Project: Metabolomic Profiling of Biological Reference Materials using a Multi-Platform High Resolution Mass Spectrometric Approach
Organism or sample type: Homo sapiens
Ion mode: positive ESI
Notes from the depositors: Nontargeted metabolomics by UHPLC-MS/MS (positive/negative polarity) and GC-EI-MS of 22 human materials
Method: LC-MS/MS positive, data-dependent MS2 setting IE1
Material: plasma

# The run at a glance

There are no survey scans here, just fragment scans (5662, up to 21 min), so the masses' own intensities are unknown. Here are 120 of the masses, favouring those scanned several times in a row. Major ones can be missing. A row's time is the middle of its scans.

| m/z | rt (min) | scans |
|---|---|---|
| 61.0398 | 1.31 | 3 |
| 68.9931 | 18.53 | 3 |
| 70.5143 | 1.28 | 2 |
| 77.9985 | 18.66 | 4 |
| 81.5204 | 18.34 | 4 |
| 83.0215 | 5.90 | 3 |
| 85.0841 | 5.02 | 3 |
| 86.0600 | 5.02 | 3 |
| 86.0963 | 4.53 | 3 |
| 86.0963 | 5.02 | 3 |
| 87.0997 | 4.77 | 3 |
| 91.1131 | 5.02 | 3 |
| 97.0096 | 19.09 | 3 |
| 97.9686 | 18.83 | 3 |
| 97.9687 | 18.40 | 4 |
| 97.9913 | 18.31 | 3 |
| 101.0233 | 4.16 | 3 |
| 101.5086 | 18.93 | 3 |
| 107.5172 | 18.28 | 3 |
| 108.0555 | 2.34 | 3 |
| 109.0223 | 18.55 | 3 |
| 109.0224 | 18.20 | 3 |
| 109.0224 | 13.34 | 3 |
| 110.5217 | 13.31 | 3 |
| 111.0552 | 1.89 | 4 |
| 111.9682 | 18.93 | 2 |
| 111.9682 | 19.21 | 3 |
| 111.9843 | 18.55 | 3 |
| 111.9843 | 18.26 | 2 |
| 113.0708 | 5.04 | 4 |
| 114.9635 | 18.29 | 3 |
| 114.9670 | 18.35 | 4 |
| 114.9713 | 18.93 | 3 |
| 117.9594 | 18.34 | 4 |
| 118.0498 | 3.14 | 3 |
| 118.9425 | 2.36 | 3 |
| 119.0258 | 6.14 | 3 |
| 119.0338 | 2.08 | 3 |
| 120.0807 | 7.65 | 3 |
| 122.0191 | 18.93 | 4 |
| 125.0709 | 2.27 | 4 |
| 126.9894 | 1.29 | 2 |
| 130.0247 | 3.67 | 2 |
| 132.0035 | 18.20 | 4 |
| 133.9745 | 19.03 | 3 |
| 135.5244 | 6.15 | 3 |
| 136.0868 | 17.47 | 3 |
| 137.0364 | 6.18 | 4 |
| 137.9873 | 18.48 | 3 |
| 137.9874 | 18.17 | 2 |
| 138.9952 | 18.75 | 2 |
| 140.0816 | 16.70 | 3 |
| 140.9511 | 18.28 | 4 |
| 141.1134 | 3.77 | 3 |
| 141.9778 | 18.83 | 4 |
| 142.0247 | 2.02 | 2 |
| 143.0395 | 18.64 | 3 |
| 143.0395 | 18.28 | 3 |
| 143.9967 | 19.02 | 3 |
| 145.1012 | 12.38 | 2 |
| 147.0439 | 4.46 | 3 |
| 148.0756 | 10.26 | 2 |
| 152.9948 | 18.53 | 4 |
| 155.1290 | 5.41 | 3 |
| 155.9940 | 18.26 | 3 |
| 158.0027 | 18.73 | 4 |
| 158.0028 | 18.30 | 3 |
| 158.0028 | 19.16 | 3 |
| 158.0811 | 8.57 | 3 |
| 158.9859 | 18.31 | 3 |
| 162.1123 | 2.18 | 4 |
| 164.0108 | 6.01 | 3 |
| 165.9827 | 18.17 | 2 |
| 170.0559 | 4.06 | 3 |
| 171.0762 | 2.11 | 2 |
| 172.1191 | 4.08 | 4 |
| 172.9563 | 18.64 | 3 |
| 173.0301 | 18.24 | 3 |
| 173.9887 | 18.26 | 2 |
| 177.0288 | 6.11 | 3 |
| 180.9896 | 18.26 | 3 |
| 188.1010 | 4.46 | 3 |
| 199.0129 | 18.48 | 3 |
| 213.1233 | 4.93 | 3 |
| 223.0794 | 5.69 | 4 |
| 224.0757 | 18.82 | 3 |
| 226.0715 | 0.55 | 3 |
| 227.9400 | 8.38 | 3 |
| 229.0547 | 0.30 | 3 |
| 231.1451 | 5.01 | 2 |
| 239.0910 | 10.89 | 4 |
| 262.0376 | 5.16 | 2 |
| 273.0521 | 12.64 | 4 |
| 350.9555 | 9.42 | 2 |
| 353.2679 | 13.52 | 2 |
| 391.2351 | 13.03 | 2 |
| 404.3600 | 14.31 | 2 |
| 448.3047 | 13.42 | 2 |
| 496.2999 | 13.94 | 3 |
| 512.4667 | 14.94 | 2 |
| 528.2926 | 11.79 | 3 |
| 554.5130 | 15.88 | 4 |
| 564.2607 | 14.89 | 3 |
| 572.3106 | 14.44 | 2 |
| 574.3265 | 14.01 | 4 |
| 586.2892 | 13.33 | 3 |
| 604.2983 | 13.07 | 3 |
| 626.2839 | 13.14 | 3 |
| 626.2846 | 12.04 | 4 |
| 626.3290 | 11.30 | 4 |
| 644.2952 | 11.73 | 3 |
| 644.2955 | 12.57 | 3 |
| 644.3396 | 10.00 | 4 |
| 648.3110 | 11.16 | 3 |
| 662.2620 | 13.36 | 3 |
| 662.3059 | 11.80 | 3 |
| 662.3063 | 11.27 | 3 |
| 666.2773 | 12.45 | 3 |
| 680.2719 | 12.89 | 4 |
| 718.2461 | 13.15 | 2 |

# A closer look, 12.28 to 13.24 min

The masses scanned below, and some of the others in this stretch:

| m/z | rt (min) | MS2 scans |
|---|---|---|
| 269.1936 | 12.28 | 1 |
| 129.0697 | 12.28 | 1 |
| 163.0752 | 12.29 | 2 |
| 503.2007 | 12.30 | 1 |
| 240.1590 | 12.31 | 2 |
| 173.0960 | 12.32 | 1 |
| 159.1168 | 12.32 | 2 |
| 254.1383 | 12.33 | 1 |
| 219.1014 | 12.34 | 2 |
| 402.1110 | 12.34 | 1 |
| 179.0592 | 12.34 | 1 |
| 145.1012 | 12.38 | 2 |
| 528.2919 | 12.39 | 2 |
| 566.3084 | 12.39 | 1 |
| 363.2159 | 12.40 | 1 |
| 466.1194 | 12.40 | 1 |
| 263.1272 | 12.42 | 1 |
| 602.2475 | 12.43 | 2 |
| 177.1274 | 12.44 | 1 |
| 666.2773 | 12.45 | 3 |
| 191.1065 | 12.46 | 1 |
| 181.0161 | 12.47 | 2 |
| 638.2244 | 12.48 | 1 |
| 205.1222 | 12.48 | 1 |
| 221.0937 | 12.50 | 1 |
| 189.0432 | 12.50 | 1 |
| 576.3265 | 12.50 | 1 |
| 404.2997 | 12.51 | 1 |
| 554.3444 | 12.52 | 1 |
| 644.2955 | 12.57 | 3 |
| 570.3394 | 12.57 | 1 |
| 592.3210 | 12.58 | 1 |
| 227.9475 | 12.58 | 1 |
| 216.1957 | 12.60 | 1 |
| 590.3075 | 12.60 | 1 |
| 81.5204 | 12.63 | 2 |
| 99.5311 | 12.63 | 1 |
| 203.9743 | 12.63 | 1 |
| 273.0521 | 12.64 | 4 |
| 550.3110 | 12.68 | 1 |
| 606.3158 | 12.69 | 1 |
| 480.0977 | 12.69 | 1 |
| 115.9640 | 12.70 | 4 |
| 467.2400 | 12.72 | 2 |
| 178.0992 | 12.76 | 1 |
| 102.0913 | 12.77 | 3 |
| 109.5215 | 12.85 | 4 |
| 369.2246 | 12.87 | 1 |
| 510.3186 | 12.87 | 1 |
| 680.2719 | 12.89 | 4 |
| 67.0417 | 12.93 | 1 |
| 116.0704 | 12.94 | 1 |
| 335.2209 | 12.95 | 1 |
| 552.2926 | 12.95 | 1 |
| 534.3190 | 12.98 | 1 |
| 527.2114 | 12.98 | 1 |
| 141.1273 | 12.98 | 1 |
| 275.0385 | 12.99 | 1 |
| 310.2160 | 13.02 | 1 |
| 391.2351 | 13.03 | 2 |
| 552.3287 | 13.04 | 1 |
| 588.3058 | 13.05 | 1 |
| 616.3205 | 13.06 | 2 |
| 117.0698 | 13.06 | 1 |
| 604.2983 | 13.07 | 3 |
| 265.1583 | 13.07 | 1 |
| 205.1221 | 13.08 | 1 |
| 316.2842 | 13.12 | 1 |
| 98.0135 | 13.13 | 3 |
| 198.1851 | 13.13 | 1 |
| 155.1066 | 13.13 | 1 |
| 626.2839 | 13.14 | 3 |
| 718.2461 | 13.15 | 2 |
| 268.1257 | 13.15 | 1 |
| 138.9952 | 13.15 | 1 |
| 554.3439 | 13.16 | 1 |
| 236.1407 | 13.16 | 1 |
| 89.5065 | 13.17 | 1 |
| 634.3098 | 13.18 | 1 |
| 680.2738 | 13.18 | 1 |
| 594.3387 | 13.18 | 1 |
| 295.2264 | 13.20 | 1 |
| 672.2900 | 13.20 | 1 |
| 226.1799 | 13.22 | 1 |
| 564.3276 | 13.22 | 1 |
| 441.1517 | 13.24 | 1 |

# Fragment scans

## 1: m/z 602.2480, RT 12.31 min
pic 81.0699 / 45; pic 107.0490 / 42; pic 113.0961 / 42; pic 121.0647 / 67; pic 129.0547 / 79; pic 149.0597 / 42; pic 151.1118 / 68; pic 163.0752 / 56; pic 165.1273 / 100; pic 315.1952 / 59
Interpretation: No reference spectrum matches. No confident formula. Low-mass fragments fit 165.1273 C11H17O+, 151.1118 C10H15O+, 129.0547 C6H9O3+, 121.0647 C8H9O+, 113.0961 C7H13O+, 107.0490 C7H7O+, 81.0699 C6H9+.

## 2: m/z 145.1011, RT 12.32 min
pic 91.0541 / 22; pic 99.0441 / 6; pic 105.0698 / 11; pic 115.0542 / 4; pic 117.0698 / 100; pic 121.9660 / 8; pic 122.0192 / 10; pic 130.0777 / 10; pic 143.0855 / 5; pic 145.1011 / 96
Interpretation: The ion is C11H13+. Confidence 1.00.
Peaks: 91.0541 C7H7+ (loss of C4H6) | 105.0698 C8H9+ (loss of C3H4) | 115.0542 C9H7+ (loss of C2H6) | 117.0698 C9H9+ (loss of C2H4) | 145.1011 precursor

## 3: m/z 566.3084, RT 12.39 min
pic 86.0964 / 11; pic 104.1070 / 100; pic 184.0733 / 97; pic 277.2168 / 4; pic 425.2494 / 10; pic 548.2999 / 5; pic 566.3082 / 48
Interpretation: Tentative composition C26H49NO10P+. Confidence 0.63.
Peaks: 86.0964 C5H12N+ | 104.1070 C5H14NO+ | 184.0733 C5H15NO4P+ | 277.2168 C18H29O2+ | 548.2999 C26H47NO9P+ (loss of H2O) | 566.3082 precursor

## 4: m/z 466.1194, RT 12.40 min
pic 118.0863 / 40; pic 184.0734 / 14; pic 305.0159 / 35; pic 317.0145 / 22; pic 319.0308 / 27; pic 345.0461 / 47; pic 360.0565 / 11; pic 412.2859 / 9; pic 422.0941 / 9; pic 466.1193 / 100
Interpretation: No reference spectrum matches. Candidate ion formulas, none certain: C18H28NO9S2+, score 0.12. Low-mass fragments fit 118.0863 C5H12NO2+.

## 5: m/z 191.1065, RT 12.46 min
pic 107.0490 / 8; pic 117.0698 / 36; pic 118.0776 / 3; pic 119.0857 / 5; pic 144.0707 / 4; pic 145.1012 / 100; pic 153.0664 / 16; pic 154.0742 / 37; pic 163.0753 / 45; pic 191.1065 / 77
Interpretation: Likely formula C12H14O2 ([M+H]+, ion C12H15O2+). Confidence 0.78.
Peaks: 107.0490 C7H7O+ (loss of C5H8O) | 117.0698 C9H9+ (loss of C3H6O2) | 119.0857 C9H11+ (loss of C3H4O2) | 145.1012 C11H13+ (loss of CH2O2) | 163.0753 C10H11O2+ (loss of C2H4) | 191.1065 precursor

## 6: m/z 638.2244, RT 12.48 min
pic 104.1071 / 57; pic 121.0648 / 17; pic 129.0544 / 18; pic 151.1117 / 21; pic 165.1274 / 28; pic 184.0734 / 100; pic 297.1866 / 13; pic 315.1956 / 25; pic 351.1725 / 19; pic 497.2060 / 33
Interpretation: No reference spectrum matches. No confident formula. Losses from the precursor: C2H8NO4P to 497.2060. Low-mass fragments fit 165.1274 C11H17O+, 151.1117 C10H15O+, 129.0544 C6H9O3+, 121.0648 C8H9O+, 104.1071 C5H14NO+. Often a marker: 104.1071 (choline); isomers are possible.

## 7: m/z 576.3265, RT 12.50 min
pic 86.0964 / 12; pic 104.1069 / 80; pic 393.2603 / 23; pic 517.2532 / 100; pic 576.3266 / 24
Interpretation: Likely formula C26H52NO9P ([M+Na]+, ion C26H52NNaO9P+). Confidence 0.98. Class: Glycerophospholipids.
Ranked candidates for C26H52NO9P [M+Na]+: CC(=O)OC(COCCCCCCCCCCCCCCCC(=O)O)COP(=O)([O-])OCC[N+](C)(C)C: 6% | not listed: 94%
Peaks: 86.0964 C5H12N+ | 104.1069 C5H14NO+ | 393.2603 C21H38NaO5+ | 517.2532 C23H43NaO9P+ (loss of C3H9N) | 576.3266 precursor

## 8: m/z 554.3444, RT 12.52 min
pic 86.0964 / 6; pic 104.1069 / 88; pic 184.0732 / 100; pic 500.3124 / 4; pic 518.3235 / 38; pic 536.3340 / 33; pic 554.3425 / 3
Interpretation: Elutes with scan 7, and together they fit one molecule, C26H52NO9P, as [M+Na]+ there and [M+H]+ here. Tentatively the lipid PC 18:0;O (C26H52NO9P, [M+H]+). Confidence 0.90.
Peaks: 86.0964 C5H12N+ | 104.1069 C5H14NO+ | 184.0732 C5H15NO4P+ | 500.3124 C26H47NO6P+ (loss of 3 H2O) | 518.3235 C26H49NO7P+ (loss of 2 H2O) | 536.3340 C26H51NO8P+ (loss of H2O) | 554.3425 precursor

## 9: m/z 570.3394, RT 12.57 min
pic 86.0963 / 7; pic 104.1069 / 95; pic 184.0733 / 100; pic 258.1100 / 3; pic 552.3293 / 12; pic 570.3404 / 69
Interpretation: Tentatively the lipid LPC 18:1;O3 (C26H52NO10P, [M+H]+). Confidence 0.95.
Peaks: 86.0963 C5H12N+ | 104.1069 C5H14NO+ | 184.0733 C5H15NO4P+ | 552.3293 C26H51NO9P+ (loss of H2O) | 570.3404 precursor

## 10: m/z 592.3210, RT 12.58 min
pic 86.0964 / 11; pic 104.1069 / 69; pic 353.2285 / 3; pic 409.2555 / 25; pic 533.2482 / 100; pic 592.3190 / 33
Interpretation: Comes out with scan 9, and together they fit one molecule, C26H52NO10P, as [M+H]+ there and [M+Na]+ here. That would make the ion C26H52NNaO10P+.
Peaks: 86.0964 C5H12N+ | 104.1069 C5H14NO+ | 409.2555 C21H38NaO6+ | 533.2482 C23H43NaO10P+ (loss of C3H9N) | 592.3190 precursor

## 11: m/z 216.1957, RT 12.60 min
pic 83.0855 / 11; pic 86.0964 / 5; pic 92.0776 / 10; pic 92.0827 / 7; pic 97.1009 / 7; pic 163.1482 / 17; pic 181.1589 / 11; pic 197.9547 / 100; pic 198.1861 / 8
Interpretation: Tentative composition C12H26NO2+. Much of the strong signal is not assigned to this ion.

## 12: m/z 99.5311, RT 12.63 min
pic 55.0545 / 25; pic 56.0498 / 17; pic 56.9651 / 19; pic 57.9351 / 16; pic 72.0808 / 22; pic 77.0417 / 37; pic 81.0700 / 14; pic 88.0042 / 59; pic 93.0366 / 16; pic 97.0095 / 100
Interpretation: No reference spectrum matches. No confident formula.

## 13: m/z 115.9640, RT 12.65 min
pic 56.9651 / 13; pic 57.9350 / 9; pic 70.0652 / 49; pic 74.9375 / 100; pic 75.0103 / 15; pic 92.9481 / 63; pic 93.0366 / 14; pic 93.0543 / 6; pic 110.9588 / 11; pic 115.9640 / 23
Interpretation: Reads as inorganic or metal-containing ion. Confidence 0.80.

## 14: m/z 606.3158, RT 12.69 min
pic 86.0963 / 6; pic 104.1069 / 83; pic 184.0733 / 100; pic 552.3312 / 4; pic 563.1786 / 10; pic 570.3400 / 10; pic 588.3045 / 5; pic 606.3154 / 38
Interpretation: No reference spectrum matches. No confident formula. Losses from the precursor: HCl to 570.3400. Low-mass fragments fit 104.1069 C5H14NO+, 86.0963 C5H12N+. Often a marker: 104.1069 (choline); isomers are possible.

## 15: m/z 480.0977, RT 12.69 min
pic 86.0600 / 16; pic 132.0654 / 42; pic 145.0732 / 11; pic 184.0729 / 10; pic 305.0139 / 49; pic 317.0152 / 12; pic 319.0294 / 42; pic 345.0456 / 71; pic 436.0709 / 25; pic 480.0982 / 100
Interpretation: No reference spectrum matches. No confident formula. Low-mass fragments fit 132.0654 C5H10NO3+, 86.0600 C4H8NO+.

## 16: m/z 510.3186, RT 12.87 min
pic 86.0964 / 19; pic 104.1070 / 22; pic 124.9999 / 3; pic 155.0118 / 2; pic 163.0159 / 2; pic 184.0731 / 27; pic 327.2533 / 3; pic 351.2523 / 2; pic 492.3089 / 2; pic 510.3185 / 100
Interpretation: Tentatively the lipid LPC 16:1;O (C24H48NO8P, [M+H]+). Confidence 0.93.
Peaks: 86.0964 C5H12N+ | 104.1070 C5H14NO+ | 124.9999 C2H6O4P+ | 163.0159 C5H8O4P+ | 184.0731 C5H15NO4P+ | 327.2533 C19H35O4+ | 351.2523 C21H35O4+ | 492.3089 C24H47NO7P+ (loss of H2O) | 510.3185 precursor

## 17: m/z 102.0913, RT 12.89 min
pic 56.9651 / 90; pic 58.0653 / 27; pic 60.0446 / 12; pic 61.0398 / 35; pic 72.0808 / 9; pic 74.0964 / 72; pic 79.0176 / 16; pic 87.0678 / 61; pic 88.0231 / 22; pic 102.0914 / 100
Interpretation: The ion is C5H12NO+. Confidence 0.98.
Peaks: 58.0653 C3H8N+ (loss of C2H4O) | 60.0446 C2H6NO+ (loss of C3H6) | 72.0808 C4H10N+ (loss of CH2O) | 74.0964 C4H12N+ (loss of CO) | 102.0914 precursor

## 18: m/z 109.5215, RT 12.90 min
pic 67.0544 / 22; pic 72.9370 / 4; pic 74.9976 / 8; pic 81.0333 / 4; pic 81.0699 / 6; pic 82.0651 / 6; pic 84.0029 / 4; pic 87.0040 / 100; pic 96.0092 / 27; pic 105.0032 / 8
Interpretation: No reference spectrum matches. No confident formula.

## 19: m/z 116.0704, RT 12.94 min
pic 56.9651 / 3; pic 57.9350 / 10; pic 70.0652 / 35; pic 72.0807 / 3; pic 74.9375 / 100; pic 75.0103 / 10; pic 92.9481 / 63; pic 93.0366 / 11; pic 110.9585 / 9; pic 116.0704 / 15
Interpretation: The ion is C5H10NO2+. Much of the strong signal is not assigned to this ion.

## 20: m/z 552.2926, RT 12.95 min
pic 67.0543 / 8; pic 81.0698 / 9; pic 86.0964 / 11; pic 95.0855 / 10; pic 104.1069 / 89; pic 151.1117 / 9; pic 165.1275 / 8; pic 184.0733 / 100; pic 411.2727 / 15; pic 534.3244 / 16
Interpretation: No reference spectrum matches. Candidate ion formulas, none certain: C25H47NO10P+, score 0.33. Losses from the precursor: C2H8NO4P to 411.2727. Low-mass fragments fit 165.1275 C11H17O+, 151.1117 C10H15O+, 104.1069 C5H14NO+, 95.0855 C7H11+, 86.0964 C5H12N+, 81.0698 C6H9+, 67.0543 C5H7+. Often a marker: 104.1069 (choline); isomers are possible.

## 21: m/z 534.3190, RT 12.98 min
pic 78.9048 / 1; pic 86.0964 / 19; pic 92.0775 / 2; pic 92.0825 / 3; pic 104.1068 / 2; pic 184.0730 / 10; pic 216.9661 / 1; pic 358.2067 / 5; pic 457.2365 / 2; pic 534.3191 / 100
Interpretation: Tentatively the lipid PC 18:2 (C26H48NO8P, [M+H]+). Confidence 0.56.
Peaks: 86.0964 C5H12N+ | 104.1068 C5H14NO+ | 184.0730 C5H15NO4P+ | 457.2365 C23H38O7P+ | 534.3191 precursor

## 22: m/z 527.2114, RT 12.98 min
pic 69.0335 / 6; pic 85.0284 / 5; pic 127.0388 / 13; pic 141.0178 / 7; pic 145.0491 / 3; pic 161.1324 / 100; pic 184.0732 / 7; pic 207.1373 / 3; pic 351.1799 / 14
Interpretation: Tentative composition C25H35O12+. Confidence 0.77.
Peaks: 69.0335 C4H5O+ | 85.0284 C4H5O2+ | 127.0388 C6H7O3+ | 141.0178 C6H5O4+ | 161.1324 C12H17+ | 351.1799 C19H27O6+

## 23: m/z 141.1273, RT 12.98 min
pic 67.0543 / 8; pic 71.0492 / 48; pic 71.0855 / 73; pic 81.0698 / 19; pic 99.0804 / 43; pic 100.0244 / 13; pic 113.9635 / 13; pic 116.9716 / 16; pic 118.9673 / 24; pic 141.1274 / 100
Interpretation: The ion is C9H17O+. A better scan would help confirm this. Confidence 0.97.
Peaks: 67.0543 C5H7+ (loss of C4H10O) | 71.0492 C4H7O+ (loss of C5H10) | 71.0855 C5H11+ (loss of C4H6O) | 81.0698 C6H9+ (loss of C3H8O) | 99.0804 C6H11O+ (loss of C3H6) | 141.1274 precursor

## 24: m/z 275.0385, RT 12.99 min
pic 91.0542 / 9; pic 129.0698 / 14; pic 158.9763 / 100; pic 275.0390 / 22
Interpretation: Tentative composition C16H13Cl2+. Confidence 0.80.
Peaks: 91.0542 C7H7+ | 129.0698 C10H9+ | 158.9763 C7H5Cl2+ | 275.0390 precursor

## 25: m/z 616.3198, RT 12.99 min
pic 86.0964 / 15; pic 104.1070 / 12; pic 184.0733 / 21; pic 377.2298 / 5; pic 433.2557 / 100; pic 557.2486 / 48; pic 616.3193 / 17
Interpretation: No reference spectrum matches. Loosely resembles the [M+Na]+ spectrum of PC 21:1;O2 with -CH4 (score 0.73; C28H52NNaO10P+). No confident formula. Low-mass fragments fit 104.1070 C5H14NO+, 86.0964 C5H12N+.

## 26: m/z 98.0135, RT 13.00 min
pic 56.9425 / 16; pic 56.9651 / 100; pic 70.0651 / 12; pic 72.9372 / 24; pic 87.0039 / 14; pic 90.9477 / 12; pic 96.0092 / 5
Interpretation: Reads as inorganic or metal-containing ion. Confidence 0.80.

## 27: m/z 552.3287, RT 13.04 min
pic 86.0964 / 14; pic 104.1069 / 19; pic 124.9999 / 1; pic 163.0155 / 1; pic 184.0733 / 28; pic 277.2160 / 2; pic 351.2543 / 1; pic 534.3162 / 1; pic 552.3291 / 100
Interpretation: Tentatively the lipid LPC 18:2;O2 (C26H50NO9P, [M+H]+). Confidence 0.91.
Peaks: 86.0964 C5H12N+ | 104.1069 C5H14NO+ | 184.0733 C5H15NO4P+ | 277.2160 C18H29O2+ | 552.3291 precursor

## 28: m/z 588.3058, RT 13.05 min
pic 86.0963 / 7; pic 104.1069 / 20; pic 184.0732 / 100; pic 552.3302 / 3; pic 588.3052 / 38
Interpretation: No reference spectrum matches. No confident formula. Low-mass fragments fit 104.1069 C5H14NO+, 86.0963 C5H12N+. Often a marker: 104.1069 (choline); isomers are possible.

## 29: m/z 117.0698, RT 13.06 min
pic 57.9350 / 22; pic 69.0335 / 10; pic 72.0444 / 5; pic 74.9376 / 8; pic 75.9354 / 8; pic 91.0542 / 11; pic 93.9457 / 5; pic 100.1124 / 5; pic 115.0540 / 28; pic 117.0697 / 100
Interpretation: The ion is C9H9+. May be an in-source fragment.

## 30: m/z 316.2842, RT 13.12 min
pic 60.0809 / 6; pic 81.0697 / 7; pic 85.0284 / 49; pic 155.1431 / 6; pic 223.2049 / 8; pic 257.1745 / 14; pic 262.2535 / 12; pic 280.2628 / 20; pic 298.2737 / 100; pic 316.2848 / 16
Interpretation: The ion is C18H38NO3+. Confidence 0.92.
Peaks: 60.0809 C3H10N+ | 81.0697 C6H9+ | 85.0284 C4H5O2+ | 155.1431 C10H19O+ | 223.2049 C15H27O+ | 262.2535 C18H32N+ (loss of 3 H2O) | 280.2628 C18H34NO+ (loss of 2 H2O) | 298.2737 C18H36NO2+ (loss of H2O) | 316.2848 precursor

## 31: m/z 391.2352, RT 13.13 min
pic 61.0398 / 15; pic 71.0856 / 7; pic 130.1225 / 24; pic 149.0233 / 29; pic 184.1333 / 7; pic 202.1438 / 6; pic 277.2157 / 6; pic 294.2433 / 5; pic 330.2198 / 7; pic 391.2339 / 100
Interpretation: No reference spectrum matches. No confident formula. Low-mass fragments fit 130.1225 C7H16NO+, 71.0856 C5H11+.

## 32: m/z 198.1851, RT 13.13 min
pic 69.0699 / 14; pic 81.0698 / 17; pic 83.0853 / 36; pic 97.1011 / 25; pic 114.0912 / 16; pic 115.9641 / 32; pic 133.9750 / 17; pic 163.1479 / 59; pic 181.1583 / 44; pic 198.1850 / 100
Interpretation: The ion is C12H24NO+. Confidence 1.00.
Peaks: 69.0699 C5H9+ | 81.0698 C6H9+ | 83.0853 C6H11+ | 97.1011 C7H13+ | 114.0912 C6H12NO+ (loss of C6H12) | 163.1479 C12H19+ (loss of H2O + NH3) | 181.1583 C12H21O+ (loss of NH3) | 198.1850 precursor

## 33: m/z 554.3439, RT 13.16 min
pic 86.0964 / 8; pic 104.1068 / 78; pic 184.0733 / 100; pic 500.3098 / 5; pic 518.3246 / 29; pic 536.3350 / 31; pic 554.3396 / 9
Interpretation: Tentatively the lipid PC 18:0;O (C26H52NO9P, [M+H]+). Confidence 0.89.
Peaks: 86.0964 C5H12N+ | 104.1068 C5H14NO+ | 184.0733 C5H15NO4P+ | 518.3246 C26H49NO7P+ (loss of 2 H2O) | 536.3350 C26H51NO8P+ (loss of H2O) | 554.3396 precursor

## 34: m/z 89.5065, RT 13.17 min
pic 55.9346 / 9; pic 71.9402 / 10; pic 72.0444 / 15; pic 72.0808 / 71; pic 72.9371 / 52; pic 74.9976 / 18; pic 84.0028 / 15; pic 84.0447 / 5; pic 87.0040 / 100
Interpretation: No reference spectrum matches. No confident formula.

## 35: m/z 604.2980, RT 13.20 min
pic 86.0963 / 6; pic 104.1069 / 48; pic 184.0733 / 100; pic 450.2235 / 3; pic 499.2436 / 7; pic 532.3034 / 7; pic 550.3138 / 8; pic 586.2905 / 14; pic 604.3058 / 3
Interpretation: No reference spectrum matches. Candidate ion formulas, none certain: C32H43N3NaO7+, score 0.30. Low-mass fragments fit 104.1069 C5H14NO+, 86.0963 C5H12N+. Often a marker: 104.1069 (choline); isomers are possible.

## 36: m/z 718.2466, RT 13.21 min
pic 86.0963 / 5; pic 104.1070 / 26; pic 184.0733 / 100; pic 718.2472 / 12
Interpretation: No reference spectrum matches. Candidate ion formulas, none certain: C36H41NNaO13+, score 0.27. Low-mass fragments fit 104.1070 C5H14NO+. Often a marker: 104.1070 (choline); isomers are possible.

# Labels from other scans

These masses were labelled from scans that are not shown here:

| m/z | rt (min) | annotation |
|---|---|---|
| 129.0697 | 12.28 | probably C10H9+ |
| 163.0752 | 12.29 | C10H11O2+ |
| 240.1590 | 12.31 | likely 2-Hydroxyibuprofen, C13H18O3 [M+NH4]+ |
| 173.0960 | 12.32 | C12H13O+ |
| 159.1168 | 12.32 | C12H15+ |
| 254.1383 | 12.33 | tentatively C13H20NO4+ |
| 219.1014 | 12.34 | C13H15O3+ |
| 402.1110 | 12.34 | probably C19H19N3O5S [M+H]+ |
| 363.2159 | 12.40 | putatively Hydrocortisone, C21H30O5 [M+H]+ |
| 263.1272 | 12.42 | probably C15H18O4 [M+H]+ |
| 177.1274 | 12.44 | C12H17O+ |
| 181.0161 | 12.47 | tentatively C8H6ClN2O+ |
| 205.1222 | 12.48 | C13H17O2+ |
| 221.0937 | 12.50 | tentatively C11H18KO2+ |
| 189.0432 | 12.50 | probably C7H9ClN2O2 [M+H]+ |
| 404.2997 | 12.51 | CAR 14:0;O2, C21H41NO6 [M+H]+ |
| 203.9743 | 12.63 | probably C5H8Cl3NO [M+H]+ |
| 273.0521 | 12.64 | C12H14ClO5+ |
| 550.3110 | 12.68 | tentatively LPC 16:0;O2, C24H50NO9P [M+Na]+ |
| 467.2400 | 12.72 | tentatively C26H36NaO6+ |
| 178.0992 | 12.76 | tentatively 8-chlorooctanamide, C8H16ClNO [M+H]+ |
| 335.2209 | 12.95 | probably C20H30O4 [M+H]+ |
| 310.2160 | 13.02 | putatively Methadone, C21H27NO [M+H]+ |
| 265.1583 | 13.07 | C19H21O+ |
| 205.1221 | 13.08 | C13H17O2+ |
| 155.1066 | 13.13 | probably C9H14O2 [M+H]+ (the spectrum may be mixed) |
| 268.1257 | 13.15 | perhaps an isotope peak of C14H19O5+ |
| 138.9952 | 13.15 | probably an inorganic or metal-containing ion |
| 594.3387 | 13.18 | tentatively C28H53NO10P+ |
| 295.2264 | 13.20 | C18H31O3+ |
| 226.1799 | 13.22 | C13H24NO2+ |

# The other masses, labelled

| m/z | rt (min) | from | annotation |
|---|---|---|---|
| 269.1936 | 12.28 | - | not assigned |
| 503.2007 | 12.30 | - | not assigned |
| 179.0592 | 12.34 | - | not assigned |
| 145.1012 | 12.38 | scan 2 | C11H13+ |
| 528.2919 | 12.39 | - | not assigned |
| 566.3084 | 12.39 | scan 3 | tentatively C26H49NO10P+ |
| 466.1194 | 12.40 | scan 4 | not assigned |
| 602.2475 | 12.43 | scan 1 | not assigned |
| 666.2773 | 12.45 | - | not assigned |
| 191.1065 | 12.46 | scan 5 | probably C12H14O2 [M+H]+ |
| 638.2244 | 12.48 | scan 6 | not assigned |
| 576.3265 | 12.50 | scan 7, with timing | probably [M+Na]+ of the molecule that gives 554.3444 (tentatively PC 18:0;O) |
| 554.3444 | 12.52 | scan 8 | tentatively PC 18:0;O, C26H52NO9P [M+H]+ |
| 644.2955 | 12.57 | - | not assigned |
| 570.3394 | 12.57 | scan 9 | tentatively LPC 18:1;O3, C26H52NO10P [M+H]+ |
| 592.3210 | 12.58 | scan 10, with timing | probably [M+Na]+ of the molecule that gives 570.3394 (tentatively LPC 18:1;O3) |
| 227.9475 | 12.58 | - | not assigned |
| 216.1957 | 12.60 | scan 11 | tentatively C12H26NO2+ (the spectrum may be mixed) |
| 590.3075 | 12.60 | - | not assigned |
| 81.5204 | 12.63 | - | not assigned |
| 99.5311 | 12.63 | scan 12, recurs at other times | not assigned (perhaps background, or a peak's tail) |
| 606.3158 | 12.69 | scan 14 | not assigned |
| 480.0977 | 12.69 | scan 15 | not assigned |
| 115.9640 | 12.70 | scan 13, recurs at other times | probably an inorganic or metal-containing ion (perhaps background, or a peak's tail) |
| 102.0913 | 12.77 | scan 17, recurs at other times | C5H12NO+ (perhaps background, or a peak's tail) |
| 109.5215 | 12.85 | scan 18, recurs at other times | not assigned (perhaps background, or a peak's tail) |
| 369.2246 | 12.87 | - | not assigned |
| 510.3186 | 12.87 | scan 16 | tentatively LPC 16:1;O, C24H48NO8P [M+H]+ |
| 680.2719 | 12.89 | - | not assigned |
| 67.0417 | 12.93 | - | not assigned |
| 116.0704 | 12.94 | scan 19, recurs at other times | probably C5H10NO2+ (the spectrum may be mixed) (perhaps background, or a peak's tail) |
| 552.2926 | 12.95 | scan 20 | not assigned |
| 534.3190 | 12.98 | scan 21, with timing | tentatively PC 18:2, C26H48NO8P [M+H]+, though it may just be [M+H-H2O]+ of the molecule that gives 552.3287 (tentatively LPC 18:2;O2) |
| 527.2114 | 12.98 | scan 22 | tentatively C25H35O12+ |
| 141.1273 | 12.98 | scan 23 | probably C9H17O+ |
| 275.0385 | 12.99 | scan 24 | tentatively C16H13Cl2+ |
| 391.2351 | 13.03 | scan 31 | not assigned |
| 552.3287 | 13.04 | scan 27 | tentatively LPC 18:2;O2, C26H50NO9P [M+H]+ |
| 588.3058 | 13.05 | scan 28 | not assigned |
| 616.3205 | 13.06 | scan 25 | not assigned |
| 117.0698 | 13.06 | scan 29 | probably C9H9+ |
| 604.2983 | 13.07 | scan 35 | not assigned |
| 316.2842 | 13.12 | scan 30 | C18H38NO3+ |
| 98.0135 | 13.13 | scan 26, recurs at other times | probably an inorganic or metal-containing ion (perhaps background, or a peak's tail) |
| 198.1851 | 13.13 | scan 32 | C12H24NO+ |
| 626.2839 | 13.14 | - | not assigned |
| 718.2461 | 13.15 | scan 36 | not assigned |
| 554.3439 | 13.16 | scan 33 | tentatively PC 18:0;O, C26H52NO9P [M+H]+ |
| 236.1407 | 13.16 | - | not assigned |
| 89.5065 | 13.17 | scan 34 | not assigned |
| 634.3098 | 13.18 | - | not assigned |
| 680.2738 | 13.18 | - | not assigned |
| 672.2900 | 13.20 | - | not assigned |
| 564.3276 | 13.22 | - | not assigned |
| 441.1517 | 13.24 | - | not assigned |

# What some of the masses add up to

- At 12.52 min, 2 masses probably come from one molecule, tentatively PC 18:0;O (C26H52NO9P): 554.3444 [M+H]+ and 576.3265 [M+Na]+.
- At 12.57 min, 2 masses probably come from one molecule, tentatively LPC 18:1;O3 (C26H52NO10P): 570.3394 [M+H]+ and 592.3210 [M+Na]+.